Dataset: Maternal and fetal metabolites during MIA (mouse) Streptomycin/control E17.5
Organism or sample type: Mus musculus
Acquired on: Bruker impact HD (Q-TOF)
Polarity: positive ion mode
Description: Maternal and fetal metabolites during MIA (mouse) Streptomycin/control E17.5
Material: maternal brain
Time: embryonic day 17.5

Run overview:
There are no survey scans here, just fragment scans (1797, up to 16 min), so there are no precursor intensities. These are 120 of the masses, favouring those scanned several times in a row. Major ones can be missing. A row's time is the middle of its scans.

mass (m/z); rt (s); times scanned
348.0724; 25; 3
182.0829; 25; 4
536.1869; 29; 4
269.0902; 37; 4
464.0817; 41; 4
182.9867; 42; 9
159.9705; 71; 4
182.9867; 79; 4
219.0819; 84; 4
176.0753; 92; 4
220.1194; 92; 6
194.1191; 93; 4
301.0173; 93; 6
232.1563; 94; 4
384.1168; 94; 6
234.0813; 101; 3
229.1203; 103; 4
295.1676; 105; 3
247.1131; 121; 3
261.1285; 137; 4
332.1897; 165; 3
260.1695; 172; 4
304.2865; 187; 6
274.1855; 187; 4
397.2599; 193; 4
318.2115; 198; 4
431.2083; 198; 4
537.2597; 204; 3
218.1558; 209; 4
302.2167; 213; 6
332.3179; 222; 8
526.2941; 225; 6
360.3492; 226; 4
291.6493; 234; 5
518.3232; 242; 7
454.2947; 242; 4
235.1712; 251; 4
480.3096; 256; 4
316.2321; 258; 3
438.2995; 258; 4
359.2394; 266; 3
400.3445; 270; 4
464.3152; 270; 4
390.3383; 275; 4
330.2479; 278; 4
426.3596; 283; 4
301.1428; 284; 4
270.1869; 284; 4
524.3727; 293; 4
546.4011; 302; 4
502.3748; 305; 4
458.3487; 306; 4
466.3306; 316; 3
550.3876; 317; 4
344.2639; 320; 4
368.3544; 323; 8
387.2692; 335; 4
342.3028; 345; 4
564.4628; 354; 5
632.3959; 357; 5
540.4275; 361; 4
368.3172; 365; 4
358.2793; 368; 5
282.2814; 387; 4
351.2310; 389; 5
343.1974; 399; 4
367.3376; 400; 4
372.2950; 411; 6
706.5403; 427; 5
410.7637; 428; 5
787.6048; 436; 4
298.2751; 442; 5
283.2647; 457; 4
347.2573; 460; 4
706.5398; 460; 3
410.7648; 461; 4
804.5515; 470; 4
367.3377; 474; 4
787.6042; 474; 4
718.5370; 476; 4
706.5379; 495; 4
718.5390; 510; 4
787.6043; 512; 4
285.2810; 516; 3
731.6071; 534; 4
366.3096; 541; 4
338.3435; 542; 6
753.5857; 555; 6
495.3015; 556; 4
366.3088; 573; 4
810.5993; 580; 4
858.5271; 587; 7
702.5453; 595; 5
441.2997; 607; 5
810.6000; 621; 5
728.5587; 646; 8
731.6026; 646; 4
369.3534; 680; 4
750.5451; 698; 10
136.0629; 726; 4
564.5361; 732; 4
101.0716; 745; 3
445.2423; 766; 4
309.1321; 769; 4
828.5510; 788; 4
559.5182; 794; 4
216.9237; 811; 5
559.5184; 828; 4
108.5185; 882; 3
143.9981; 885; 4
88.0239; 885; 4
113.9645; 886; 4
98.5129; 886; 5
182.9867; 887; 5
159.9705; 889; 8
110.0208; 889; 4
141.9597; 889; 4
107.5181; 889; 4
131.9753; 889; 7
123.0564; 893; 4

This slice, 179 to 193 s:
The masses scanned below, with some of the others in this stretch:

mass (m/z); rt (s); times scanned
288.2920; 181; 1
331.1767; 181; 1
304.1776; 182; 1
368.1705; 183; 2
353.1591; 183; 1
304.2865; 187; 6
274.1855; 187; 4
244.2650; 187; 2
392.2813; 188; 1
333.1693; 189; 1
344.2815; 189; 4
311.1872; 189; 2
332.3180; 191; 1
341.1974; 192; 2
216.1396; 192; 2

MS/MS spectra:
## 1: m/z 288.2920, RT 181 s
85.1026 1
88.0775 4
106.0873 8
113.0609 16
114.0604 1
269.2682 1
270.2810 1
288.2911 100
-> Composition C17H38NO2+; not identified further.

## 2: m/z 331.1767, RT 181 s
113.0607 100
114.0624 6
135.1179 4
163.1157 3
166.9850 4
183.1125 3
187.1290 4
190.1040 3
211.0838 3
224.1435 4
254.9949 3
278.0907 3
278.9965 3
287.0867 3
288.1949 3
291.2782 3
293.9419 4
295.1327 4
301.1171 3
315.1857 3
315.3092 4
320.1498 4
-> Best ion formula, uncertain: C16H27O7+.
Possible structures for C16H26O7 [M+H]+ (probability): Tetraethylene glycol dimethacrylate, C=C(C)C(=O)OCCOCCOCCOCCOC(=O)C(=C)C: 0.39; none of these: 0.61
Peaks: 113.0607 = C6H9O2+; 135.1179 = C10H15+

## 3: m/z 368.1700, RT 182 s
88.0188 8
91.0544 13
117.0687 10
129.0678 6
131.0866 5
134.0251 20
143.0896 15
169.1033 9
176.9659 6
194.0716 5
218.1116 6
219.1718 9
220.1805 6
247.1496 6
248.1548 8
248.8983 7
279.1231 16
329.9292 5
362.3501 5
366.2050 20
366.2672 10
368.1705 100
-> Low-mass fragments fit 131.0866 C10H11+, 91.0544 C7H7+. Possible markers: 91.0544 (benzyl or tropylium).

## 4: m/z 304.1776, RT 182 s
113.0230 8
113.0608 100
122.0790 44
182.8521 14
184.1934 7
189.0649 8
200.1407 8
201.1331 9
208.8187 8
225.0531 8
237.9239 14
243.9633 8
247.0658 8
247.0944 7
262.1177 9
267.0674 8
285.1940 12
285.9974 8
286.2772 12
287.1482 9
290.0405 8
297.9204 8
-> Likely formula C14H22O6 ([M+NH4]+, ion C14H26NO6+). This scan alone may not settle the call.
Possible structures for C14H22O6 [M+NH4]+ (probability): C=C(C)C(=O)OCCOCCOCCOC(=O)C(=C)C: 0.40; CC=CC(=O)OCCOCCOCCOC(=O)C=CC: 0.03; none of these: 0.57
Peaks: 113.0230 = C5H5O3+; 113.0608 = C6H9O2+

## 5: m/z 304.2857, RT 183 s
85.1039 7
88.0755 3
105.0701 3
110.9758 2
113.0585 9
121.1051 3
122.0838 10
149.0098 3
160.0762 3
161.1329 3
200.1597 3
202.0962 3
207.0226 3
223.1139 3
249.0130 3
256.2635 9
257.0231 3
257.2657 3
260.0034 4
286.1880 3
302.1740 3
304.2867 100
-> Best ion formula, uncertain: C17H38NO3+. This scan alone may not settle the call.

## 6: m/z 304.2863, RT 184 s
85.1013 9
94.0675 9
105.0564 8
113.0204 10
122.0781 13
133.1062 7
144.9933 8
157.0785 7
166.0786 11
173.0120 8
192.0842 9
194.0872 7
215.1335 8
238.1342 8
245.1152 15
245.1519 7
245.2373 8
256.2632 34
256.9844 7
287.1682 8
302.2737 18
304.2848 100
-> Best ion formula, uncertain: C17H38NO3+.

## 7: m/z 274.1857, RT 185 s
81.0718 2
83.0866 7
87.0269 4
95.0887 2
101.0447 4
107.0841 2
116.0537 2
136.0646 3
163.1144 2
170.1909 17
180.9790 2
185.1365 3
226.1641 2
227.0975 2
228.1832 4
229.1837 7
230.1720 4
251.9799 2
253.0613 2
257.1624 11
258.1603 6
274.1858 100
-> Low-mass fragments fit 170.1909 C11H24N+, 83.0866 C6H11+.

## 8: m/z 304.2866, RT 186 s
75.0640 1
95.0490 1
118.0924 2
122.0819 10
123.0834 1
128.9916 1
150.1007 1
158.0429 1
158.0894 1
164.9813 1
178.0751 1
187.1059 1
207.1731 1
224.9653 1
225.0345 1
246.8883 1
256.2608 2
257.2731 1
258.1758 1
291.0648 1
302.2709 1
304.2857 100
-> Best ion formula, uncertain: C17H38NO3+. This scan alone may not settle the call.
Peaks: 95.0490 = C6H7O+; 122.0819 = C4H12NO3+; 304.2857 = C17H38NO3+ precursor

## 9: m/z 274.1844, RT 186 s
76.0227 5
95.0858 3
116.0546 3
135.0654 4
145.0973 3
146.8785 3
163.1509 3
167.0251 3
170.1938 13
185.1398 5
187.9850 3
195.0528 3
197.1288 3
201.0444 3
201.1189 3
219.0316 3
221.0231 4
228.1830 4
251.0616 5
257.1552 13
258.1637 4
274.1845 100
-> Low-mass fragments fit 95.0858 C7H11+.

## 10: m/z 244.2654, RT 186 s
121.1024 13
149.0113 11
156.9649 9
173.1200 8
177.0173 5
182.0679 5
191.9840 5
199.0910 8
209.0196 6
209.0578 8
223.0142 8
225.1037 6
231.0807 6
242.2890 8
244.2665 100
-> Best ion formula, uncertain: C15H34NO+. This scan alone may not settle the call.

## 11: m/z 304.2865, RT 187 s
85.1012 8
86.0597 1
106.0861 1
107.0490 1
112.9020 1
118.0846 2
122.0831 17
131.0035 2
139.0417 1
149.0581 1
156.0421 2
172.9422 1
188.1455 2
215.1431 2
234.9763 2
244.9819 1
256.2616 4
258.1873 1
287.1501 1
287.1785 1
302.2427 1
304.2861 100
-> Best ion formula, uncertain: C17H38NO3+.

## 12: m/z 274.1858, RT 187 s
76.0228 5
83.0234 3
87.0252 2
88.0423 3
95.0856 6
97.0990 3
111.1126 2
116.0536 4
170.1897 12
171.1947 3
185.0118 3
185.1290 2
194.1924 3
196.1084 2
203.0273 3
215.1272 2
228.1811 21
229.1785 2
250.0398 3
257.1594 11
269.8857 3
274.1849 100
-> Precursor loses NH3 to 257.1594, CH2O2 to 228.1811. Low-mass fragments fit 83.0234 C3H3N2O+.

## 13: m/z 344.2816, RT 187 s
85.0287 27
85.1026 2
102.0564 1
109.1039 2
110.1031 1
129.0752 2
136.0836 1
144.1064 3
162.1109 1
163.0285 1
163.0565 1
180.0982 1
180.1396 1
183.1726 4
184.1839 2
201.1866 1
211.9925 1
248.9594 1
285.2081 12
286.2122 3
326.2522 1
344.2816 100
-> Composition C19H38NO4+; not identified further. Class: Fatty Acyls.
Peaks: 85.0287 = C4H5O2+; 85.1026 = C6H13+; 102.0564 = C4H8NO2+; 180.1396 = C11H18NO+; 201.1866 = C12H25O2+; 285.2081 = C16H29O4+ loss of C3H9N; 344.2816 = C19H38NO4+ precursor

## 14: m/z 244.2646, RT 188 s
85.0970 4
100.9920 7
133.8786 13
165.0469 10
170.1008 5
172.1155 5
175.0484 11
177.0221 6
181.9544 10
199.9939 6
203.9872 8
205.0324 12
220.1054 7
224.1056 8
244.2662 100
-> Best ion formula, uncertain: C15H34NO+. This scan alone may not settle the call.

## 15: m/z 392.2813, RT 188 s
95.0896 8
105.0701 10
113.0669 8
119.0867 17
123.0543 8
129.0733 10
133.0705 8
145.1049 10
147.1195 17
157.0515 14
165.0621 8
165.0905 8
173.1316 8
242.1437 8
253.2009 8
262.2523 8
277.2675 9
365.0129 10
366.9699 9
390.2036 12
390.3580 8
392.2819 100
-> Best ion formula, uncertain: C23H38NO4+.

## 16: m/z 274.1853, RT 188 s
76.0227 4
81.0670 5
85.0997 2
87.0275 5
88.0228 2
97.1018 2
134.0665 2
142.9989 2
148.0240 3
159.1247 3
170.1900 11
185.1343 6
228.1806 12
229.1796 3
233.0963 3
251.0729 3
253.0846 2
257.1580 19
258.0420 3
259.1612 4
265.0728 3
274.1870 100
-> Best ion formula, uncertain: C14H28NO2S+.

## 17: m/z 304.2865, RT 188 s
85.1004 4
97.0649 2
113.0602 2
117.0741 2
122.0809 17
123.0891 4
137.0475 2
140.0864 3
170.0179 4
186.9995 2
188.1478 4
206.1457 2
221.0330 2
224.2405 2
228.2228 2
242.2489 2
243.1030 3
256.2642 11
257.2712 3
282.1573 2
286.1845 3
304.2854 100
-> Best ion formula, uncertain: C17H38NO3+.
Peaks: 97.0649 = C6H9O+; 113.0602 = C6H9O2+; 122.0809 = C4H12NO3+; 242.2489 = C15H32NO+ loss of C2H6O2; 256.2642 = C16H34NO+ loss of CH4O2; 304.2854 = C17H38NO3+ precursor

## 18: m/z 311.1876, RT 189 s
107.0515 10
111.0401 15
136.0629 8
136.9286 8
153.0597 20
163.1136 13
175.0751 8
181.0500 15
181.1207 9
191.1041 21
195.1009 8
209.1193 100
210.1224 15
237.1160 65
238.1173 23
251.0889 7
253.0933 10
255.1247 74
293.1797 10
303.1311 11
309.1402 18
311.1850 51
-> Best ion formula, uncertain: C17H27O5+. The call may need more than this one scan.

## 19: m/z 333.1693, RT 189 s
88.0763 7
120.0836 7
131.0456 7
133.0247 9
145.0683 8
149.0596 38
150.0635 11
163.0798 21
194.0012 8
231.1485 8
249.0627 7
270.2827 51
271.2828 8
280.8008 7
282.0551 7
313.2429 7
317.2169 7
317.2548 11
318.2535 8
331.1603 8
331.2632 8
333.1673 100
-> Low-mass fragments fit 88.0763 C4H10NO+.

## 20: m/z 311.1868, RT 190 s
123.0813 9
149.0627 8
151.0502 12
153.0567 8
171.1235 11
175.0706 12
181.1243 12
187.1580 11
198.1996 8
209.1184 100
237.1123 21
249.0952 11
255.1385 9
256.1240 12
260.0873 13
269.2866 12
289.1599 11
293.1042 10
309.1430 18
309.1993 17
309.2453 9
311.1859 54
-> Formula candidates: C17H27O5+ 0.15.

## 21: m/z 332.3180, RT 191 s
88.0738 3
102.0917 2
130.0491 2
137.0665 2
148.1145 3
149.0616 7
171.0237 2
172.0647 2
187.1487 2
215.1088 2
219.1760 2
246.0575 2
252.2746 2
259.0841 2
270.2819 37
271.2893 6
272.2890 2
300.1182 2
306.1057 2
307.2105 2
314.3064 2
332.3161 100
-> Best ion formula, uncertain: C19H42NO3+.
Peaks: 102.0917 = C5H12NO+; 270.2819 = C17H36NO+ loss of C2H6O2; 314.3064 = C19H40NO2+ loss of H2O; 332.3161 = C19H42NO3+ precursor

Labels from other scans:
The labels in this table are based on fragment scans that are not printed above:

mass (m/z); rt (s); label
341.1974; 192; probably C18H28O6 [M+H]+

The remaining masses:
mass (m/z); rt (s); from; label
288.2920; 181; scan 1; probably C17H38NO2+
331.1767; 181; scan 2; tentatively C16H27O7+
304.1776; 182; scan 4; probably C14H22O6 [M+NH4]+
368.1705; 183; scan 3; unknown
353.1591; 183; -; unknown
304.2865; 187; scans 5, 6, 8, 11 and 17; tentatively C17H38NO3+
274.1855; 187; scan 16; tentatively C14H28NO2S+
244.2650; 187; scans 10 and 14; tentatively C15H34NO+
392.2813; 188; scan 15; tentatively C23H38NO4+
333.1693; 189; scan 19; unknown
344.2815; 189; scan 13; C19H38NO4+
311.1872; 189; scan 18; tentatively C17H27O5+
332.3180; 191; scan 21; tentatively C19H42NO3+
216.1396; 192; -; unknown